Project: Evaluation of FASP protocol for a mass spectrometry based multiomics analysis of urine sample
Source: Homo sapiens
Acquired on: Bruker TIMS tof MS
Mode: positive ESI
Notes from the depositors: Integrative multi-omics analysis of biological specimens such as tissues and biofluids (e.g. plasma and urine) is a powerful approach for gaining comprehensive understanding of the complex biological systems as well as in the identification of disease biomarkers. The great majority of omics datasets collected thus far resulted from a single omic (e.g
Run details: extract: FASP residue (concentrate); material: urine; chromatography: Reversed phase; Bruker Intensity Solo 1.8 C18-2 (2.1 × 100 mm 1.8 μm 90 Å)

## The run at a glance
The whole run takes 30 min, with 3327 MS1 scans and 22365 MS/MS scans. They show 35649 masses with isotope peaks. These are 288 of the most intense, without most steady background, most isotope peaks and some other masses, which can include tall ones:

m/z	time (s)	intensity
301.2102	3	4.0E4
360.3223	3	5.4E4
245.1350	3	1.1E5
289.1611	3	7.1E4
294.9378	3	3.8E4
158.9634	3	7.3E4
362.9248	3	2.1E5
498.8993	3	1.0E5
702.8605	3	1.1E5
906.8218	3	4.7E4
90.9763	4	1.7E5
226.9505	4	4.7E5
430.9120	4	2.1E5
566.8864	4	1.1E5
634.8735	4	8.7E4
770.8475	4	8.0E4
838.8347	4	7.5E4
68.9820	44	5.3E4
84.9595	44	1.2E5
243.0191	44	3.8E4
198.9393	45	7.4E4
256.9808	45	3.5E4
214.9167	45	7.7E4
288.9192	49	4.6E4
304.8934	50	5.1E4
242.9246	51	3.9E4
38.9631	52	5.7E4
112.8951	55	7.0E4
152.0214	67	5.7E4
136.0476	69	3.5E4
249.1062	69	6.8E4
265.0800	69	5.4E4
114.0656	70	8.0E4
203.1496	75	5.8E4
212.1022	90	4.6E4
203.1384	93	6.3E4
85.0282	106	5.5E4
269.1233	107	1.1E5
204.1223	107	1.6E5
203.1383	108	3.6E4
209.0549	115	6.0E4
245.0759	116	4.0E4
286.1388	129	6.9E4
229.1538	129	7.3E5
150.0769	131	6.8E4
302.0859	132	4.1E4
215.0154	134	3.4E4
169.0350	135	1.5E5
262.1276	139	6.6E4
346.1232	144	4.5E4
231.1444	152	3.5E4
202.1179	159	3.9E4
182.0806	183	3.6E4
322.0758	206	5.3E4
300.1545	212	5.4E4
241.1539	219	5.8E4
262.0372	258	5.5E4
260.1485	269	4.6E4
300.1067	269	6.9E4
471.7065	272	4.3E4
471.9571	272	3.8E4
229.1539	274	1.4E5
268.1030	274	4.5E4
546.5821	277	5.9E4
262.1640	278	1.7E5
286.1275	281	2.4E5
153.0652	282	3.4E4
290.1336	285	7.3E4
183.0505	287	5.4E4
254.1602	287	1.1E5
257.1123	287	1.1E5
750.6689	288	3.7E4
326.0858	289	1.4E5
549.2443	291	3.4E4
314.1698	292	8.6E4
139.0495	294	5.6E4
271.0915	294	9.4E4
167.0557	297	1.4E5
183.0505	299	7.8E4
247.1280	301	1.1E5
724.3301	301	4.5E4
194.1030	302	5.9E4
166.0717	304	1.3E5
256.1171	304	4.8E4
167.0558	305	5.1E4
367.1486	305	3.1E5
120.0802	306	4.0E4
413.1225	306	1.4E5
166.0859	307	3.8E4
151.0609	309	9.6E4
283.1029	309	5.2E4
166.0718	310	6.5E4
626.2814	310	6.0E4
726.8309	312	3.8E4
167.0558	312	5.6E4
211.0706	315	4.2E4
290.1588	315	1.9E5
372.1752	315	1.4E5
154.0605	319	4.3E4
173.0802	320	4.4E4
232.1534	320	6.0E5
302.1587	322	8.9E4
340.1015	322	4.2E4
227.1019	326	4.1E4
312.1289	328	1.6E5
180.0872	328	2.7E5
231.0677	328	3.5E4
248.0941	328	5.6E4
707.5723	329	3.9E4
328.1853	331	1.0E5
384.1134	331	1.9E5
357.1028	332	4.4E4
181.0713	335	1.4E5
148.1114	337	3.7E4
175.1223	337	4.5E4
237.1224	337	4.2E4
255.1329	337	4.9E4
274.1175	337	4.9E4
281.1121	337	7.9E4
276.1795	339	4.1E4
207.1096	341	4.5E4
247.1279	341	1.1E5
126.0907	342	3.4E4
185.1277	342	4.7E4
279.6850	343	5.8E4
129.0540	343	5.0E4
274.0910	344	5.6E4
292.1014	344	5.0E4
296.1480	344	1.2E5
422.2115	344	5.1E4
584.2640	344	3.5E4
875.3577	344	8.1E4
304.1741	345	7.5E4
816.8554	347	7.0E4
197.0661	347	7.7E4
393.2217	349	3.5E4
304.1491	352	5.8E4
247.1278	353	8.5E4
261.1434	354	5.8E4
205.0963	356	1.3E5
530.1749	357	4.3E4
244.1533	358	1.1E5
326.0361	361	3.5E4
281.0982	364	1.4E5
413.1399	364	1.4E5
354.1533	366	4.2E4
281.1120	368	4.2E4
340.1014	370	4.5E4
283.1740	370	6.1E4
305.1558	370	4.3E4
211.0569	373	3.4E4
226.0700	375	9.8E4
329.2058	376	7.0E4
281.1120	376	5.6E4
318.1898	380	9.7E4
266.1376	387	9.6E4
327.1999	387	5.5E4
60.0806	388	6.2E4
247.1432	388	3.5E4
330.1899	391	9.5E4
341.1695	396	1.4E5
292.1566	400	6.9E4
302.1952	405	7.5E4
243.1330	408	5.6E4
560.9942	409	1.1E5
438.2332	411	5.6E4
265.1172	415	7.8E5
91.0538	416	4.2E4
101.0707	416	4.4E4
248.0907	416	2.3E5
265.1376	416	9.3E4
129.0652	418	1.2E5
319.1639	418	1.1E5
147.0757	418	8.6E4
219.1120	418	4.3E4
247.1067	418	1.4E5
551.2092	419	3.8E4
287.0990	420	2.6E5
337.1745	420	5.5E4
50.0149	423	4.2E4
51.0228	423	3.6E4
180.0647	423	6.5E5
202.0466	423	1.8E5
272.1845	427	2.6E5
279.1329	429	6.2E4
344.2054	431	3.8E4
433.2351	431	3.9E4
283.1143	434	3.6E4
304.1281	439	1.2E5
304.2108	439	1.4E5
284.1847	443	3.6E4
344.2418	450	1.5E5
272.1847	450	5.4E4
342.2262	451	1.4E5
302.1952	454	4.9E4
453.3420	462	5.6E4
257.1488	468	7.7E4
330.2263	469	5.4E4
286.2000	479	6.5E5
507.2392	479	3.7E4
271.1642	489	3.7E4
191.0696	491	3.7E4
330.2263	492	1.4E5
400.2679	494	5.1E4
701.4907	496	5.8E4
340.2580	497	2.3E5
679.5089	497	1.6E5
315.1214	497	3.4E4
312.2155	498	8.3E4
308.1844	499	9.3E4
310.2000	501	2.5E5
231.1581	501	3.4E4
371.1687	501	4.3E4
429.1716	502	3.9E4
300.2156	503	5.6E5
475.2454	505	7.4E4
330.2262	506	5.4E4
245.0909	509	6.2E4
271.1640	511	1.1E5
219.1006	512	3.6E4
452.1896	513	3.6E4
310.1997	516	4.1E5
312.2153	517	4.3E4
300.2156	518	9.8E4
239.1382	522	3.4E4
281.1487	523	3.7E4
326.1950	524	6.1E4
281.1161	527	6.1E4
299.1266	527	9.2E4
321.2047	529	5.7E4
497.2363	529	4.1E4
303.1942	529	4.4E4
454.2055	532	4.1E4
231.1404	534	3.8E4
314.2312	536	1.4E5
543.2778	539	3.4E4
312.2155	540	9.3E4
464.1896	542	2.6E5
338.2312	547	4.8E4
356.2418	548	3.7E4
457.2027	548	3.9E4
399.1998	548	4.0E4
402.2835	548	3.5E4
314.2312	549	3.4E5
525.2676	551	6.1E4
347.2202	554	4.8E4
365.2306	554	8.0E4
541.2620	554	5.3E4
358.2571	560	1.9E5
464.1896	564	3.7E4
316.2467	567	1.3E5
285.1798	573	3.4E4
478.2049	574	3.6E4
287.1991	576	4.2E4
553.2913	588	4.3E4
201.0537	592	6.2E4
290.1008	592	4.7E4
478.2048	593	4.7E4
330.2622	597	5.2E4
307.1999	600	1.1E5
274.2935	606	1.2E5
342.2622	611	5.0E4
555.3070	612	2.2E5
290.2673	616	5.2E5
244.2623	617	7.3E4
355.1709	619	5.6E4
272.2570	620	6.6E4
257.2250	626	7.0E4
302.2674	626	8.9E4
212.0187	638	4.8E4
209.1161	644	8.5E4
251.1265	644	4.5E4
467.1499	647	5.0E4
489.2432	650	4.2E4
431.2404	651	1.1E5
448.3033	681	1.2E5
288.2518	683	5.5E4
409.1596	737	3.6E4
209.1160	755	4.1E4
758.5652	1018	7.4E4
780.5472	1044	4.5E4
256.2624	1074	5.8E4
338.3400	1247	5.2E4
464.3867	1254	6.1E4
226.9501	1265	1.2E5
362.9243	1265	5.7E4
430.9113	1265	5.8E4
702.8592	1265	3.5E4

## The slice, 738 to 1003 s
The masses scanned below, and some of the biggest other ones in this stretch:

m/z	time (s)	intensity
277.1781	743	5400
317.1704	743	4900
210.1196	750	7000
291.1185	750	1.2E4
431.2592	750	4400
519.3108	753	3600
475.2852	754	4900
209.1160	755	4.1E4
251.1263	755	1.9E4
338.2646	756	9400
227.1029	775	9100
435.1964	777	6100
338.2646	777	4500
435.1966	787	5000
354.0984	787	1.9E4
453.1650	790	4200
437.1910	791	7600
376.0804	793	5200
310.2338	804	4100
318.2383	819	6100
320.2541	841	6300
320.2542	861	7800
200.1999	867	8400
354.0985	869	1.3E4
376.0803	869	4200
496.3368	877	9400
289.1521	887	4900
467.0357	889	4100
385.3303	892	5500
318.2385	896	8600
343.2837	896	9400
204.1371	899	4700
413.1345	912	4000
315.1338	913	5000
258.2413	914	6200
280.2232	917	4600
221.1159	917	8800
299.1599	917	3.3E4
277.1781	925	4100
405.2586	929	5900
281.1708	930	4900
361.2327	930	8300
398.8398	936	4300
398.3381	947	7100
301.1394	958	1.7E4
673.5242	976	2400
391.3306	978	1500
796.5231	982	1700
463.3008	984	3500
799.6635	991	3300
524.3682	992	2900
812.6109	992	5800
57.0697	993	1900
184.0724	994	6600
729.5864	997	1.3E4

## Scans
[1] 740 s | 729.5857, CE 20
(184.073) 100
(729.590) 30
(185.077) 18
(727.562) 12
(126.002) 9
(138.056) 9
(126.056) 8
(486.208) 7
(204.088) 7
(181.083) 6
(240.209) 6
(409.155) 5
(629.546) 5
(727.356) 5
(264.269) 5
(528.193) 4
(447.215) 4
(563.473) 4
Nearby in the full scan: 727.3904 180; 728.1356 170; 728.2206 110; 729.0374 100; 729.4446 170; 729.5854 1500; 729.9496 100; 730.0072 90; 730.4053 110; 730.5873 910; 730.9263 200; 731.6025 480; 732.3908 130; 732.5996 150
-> Level 3: SM 36:2;O2 | C41H81N2O6P | [M+H]+. Sum composition; the individual chains are not resolved.

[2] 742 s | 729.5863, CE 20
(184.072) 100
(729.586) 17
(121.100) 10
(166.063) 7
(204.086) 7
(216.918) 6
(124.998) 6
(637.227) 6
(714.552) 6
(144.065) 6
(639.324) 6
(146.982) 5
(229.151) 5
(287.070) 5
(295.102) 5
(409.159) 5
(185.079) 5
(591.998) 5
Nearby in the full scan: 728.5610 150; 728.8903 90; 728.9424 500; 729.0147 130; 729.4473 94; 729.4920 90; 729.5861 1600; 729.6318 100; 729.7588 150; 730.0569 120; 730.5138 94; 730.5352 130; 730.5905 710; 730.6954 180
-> Ion C41H82N2O6P+, likely [M+H]+ of C41H81N2O6P; structure open. Estimated probability 0.87. Likely class: Sphingolipids. The spectrum may be mixed.

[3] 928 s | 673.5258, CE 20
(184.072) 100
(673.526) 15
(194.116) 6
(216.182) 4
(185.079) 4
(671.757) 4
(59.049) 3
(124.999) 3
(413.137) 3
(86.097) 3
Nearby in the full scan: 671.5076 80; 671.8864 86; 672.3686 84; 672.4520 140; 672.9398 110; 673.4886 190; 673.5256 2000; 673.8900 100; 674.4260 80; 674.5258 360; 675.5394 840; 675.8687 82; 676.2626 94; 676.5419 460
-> Level 3: SM 32:2;O2 | C37H73N2O6P | [M+H]+.

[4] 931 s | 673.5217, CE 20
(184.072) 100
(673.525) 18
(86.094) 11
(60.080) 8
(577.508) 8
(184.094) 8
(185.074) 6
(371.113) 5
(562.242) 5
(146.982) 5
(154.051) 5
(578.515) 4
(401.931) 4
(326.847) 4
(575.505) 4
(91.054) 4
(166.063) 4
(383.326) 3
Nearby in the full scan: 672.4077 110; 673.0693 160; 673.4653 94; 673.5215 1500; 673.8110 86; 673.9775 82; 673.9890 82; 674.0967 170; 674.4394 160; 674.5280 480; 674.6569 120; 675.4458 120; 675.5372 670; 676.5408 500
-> Ion C37H74N2O6P+, likely [M+H]+ of C37H73N2O6P; structure open. This scan alone may not settle the call. Estimated probability 0.79.

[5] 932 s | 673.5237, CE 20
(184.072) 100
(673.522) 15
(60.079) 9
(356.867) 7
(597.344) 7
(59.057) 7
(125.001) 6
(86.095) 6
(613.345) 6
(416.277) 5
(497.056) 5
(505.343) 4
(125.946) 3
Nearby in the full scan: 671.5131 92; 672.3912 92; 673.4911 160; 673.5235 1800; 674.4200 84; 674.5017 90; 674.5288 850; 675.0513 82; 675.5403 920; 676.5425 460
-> Level 3: SM 32:2;O2 | C37H73N2O6P | [M+H]+.

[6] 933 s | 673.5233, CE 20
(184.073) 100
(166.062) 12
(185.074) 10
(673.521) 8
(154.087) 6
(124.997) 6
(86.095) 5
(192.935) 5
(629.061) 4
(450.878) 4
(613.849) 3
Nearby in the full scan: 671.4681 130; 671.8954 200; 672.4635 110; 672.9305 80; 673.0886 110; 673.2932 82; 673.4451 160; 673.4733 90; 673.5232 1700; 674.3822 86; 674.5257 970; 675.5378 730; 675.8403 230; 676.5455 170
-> Fragments: 184.073 C5H15NO4P+, 166.062 C5H13NO3P+, 154.087 C8H12NO2+. Fragments are those of a sphingomyelin. Mass fits SM 32:2;O2, C37H73N2O6P, as [M+H]+.

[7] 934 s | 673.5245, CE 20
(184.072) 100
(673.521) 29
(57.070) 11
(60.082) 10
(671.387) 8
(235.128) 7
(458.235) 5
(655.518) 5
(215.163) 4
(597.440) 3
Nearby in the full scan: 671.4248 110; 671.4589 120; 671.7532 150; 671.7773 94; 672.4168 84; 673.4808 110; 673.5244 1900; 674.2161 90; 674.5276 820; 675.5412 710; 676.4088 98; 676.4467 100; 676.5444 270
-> Level 3: SM 32:2;O2 | C37H73N2O6P | [M+H]+.

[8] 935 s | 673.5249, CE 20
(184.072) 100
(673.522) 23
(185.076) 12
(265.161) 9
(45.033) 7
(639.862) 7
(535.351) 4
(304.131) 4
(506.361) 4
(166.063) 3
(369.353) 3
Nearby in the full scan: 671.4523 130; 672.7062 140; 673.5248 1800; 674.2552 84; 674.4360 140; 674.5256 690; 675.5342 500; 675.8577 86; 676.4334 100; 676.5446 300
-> sphingomyelin; SM 32:2;O2; C37H73N2O6P; [M+H]+. Only the total of carbons and double bonds is known.

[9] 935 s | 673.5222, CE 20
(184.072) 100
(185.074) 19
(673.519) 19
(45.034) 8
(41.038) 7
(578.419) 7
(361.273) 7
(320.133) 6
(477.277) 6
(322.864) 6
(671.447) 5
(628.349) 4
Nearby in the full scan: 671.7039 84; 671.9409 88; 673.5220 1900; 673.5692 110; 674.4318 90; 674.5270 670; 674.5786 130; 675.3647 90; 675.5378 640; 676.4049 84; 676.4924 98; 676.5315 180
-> Assigned product ions: 361.273 C23H37O3+, 184.072 C5H15NO4P+, 45.034 C2H5O+, 41.038 C3H5+. Fragments are those of a sphingomyelin. Mass fits SM 32:2;O2, C37H73N2O6P, as [M+H]+. Only the total of carbons and double bonds is known.

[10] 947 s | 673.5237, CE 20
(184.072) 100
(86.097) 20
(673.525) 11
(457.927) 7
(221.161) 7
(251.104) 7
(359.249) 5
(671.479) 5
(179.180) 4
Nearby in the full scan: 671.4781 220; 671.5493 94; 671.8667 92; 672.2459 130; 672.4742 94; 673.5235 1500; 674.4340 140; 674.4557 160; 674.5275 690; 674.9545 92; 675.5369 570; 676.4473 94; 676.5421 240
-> Assigned ions: 251.104 C10H20O5P+, 184.072 C5H15NO4P+, 86.097 C5H12N+. Fragments are those of a sphingomyelin. Mass fits SM 32:2;O2, C37H73N2O6P, as [M+H]+. Sum composition; the individual chains are not resolved.

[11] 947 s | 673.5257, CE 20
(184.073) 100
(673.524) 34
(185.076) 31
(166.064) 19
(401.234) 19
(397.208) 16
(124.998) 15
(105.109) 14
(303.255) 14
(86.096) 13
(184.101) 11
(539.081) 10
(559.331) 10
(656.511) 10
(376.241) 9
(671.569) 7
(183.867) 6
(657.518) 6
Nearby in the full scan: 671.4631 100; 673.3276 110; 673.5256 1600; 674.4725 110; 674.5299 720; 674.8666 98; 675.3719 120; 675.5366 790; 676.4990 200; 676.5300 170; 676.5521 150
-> Assigned product ions: 184.073 C5H15NO4P+, 166.064 C12H8N+, 86.096 C5H12N+. Level 3: SM 32:2;O2 | C37H73N2O6P | [M+H]+. Sum composition; the individual chains are not resolved.

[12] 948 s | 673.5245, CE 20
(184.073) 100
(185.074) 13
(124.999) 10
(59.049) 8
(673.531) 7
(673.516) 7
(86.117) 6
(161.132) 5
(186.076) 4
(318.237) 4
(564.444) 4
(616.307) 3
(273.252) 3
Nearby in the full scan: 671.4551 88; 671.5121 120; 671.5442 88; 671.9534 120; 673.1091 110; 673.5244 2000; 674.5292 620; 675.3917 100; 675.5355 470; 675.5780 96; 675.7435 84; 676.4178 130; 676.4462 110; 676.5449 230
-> Assigned product ions: 184.073 C5H15NO4P+, 124.999 C2H6O4P+, 59.049 C3H7O+. Lipid: SM 32:2;O2 (C37H73N2O6P, [M+H]+).

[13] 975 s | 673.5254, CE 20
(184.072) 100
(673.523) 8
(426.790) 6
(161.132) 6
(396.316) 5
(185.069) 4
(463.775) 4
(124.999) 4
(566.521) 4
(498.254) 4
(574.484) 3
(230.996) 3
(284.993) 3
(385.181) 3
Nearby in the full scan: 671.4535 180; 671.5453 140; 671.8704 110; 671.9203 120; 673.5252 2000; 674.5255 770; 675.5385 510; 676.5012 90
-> Fragments: 185.069 C4H14N2O4P+, 184.072 C5H15NO4P+, 161.132 C12H17+. Level 3: SM 32:2;O2 | C37H73N2O6P | [M+H]+. Only the total of carbons and double bonds is known.

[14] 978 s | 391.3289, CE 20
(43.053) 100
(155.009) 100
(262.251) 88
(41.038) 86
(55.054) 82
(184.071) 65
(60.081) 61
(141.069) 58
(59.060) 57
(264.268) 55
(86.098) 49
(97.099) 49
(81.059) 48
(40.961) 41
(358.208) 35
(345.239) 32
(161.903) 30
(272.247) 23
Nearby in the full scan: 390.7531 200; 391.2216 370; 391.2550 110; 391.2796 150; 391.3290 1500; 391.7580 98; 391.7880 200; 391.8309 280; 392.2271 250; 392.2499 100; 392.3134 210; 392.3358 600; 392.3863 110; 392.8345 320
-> Fragments with one fitting formula: 141.069 C11H9+, 60.081 C3H10N+, 59.060 C2H7N2+, 55.054 C4H7+, 41.038 C3H5+. Formula: undetermined. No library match. The spectrum may be mixed.

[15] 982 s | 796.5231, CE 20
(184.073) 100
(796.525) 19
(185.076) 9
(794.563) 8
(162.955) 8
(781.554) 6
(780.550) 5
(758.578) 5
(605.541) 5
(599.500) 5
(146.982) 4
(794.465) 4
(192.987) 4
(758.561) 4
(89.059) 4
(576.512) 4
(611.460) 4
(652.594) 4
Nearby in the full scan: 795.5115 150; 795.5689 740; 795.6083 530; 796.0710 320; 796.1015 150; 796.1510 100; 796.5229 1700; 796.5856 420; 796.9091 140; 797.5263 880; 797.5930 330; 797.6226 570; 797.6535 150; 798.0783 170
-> Probably PC 34:2, C42H80NO8P, as [M+K]+. This ion alone may not settle the call. Estimated probability 0.84. The spectrum may be mixed.

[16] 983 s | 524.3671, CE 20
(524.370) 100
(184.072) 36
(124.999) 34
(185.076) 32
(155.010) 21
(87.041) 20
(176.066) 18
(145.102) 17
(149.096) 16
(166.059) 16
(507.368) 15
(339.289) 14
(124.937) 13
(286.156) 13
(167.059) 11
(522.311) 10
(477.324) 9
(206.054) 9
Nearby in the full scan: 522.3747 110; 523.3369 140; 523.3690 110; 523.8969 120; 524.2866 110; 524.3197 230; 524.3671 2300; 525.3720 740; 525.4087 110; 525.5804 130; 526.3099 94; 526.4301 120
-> The ion is C26H55NO7P+. This scan alone may not settle the call.

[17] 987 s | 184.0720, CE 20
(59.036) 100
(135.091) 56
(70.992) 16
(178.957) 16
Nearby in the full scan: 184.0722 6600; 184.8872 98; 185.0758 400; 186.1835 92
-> The ion is C5H15NO4P+. May be an in-source fragment. Estimated probability 0.93.

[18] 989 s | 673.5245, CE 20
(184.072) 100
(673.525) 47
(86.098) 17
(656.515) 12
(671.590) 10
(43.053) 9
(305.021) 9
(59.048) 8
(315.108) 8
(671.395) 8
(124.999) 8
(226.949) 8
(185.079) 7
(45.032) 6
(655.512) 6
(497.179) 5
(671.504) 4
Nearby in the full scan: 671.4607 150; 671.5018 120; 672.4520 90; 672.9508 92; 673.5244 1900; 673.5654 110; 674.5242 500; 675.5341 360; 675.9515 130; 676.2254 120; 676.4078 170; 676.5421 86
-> Fragment formulas: 184.072 C5H15NO4P+, 124.999 C2H6O4P+, 59.048 C3H7O+, 45.032 C2H5O+. sphingomyelin; SM 32:2;O2; C37H73N2O6P; [M+H]+. Only the total of carbons and double bonds is known.

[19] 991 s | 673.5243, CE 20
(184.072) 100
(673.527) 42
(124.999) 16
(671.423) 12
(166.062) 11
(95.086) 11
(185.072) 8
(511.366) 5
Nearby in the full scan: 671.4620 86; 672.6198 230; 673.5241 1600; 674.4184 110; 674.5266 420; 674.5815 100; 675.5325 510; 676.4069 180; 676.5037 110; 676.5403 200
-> Level 3: SM 32:2;O2 | C37H73N2O6P | [M+H]+.

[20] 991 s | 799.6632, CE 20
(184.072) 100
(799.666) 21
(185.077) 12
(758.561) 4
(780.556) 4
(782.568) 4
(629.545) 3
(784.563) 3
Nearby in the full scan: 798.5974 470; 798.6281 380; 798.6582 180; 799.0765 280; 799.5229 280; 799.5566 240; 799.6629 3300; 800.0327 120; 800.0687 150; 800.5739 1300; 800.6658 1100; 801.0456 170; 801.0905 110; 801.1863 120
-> [M+H]+ of SM 41:2;O2, C46H91N2O6P (rule-based lipid annotation). Only the total of carbons and double bonds is known.

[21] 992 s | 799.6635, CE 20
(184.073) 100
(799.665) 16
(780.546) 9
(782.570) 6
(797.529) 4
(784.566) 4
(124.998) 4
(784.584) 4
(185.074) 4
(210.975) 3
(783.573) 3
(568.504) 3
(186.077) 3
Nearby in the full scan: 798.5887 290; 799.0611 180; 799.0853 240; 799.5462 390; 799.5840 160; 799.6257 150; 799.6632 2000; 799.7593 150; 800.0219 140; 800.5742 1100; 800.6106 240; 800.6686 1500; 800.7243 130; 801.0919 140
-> [M+H]+ of SM 41:2;O2, C46H91N2O6P. Estimated probability 0.94.

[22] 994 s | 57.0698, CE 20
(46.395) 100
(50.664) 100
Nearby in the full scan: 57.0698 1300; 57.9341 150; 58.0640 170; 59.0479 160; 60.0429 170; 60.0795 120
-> Ion formula probably C4H9+. May be an in-source fragment. Some main peaks are unassigned, so the spectrum may be mixed.

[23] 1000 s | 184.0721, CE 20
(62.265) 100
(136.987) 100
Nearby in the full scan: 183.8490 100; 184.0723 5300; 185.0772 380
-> The ion is C5H15NO4P+. May be an in-source fragment. Some main peaks are unassigned, so the spectrum may be mixed.

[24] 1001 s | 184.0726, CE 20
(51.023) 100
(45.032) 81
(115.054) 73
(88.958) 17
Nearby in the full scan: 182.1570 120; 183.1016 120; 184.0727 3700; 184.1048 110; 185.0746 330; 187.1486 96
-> Ion formula probably C5H15NO4P+. May be an in-source fragment. Estimated probability 0.79.

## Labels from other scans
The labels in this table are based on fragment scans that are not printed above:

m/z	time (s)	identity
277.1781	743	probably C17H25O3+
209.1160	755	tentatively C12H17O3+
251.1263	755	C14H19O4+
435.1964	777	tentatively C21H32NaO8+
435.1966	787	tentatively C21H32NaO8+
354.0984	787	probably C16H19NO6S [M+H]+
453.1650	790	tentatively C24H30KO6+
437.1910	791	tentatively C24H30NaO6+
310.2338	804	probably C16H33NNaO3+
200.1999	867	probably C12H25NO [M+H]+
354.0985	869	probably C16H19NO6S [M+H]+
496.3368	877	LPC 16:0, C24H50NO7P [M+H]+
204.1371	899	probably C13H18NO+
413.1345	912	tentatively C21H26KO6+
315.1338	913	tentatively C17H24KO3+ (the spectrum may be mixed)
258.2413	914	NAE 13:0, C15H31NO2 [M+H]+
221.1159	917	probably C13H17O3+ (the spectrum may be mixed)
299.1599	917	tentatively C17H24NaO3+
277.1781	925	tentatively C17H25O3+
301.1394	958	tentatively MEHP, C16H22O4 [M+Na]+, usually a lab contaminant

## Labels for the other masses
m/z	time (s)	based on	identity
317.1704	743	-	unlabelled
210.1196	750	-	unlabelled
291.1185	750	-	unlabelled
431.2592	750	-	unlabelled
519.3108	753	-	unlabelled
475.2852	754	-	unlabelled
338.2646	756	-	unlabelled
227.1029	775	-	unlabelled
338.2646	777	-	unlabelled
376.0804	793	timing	probably [M+Na]+ of the molecule that gives 354.0984 (C16H19NO6S)
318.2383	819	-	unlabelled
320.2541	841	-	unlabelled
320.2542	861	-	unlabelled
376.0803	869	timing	probably [M+Na]+ of the molecule that gives 354.0985 (C16H19NO6S)
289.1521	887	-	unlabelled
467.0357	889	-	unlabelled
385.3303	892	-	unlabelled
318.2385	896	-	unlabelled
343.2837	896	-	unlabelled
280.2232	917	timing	probably [M+Na]+ of the molecule that gives 258.2413 (NAE 13:0)
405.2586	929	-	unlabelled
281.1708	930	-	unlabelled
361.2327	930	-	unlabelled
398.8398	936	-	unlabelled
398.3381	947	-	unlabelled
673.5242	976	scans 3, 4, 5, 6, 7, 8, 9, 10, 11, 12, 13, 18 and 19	SM 32:2;O2, C37H73N2O6P [M+H]+
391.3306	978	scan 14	unlabelled
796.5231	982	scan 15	likely PC 34:2, C42H80NO8P [M+K]+ (the spectrum may be mixed)
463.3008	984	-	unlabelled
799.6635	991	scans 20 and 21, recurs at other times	SM 41:2;O2, C46H91N2O6P [M+H]+ (perhaps background, or a peak's tail)
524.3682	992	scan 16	probably C26H55NO7P+
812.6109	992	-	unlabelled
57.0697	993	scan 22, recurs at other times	tentatively C4H9+ (the spectrum may be mixed) (perhaps background, or a peak's tail)
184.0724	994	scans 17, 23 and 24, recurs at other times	probably C5H15NO4P+ (perhaps background, or a peak's tail)
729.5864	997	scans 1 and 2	SM 36:2;O2, C41H81N2O6P [M+H]+

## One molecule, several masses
- At 787 s, 2 masses probably come from one molecule, C16H19NO6S: 354.0984 [M+H]+ and 376.0804 [M+Na]+.
- At 869 s, 2 masses probably come from one molecule, C16H19NO6S: 354.0985 [M+H]+ and 376.0803 [M+Na]+.
- At 914 s, 2 masses probably come from one molecule, NAE 13:0 (C15H31NO2): 258.2413 [M+H]+ and 280.2232 [M+Na]+.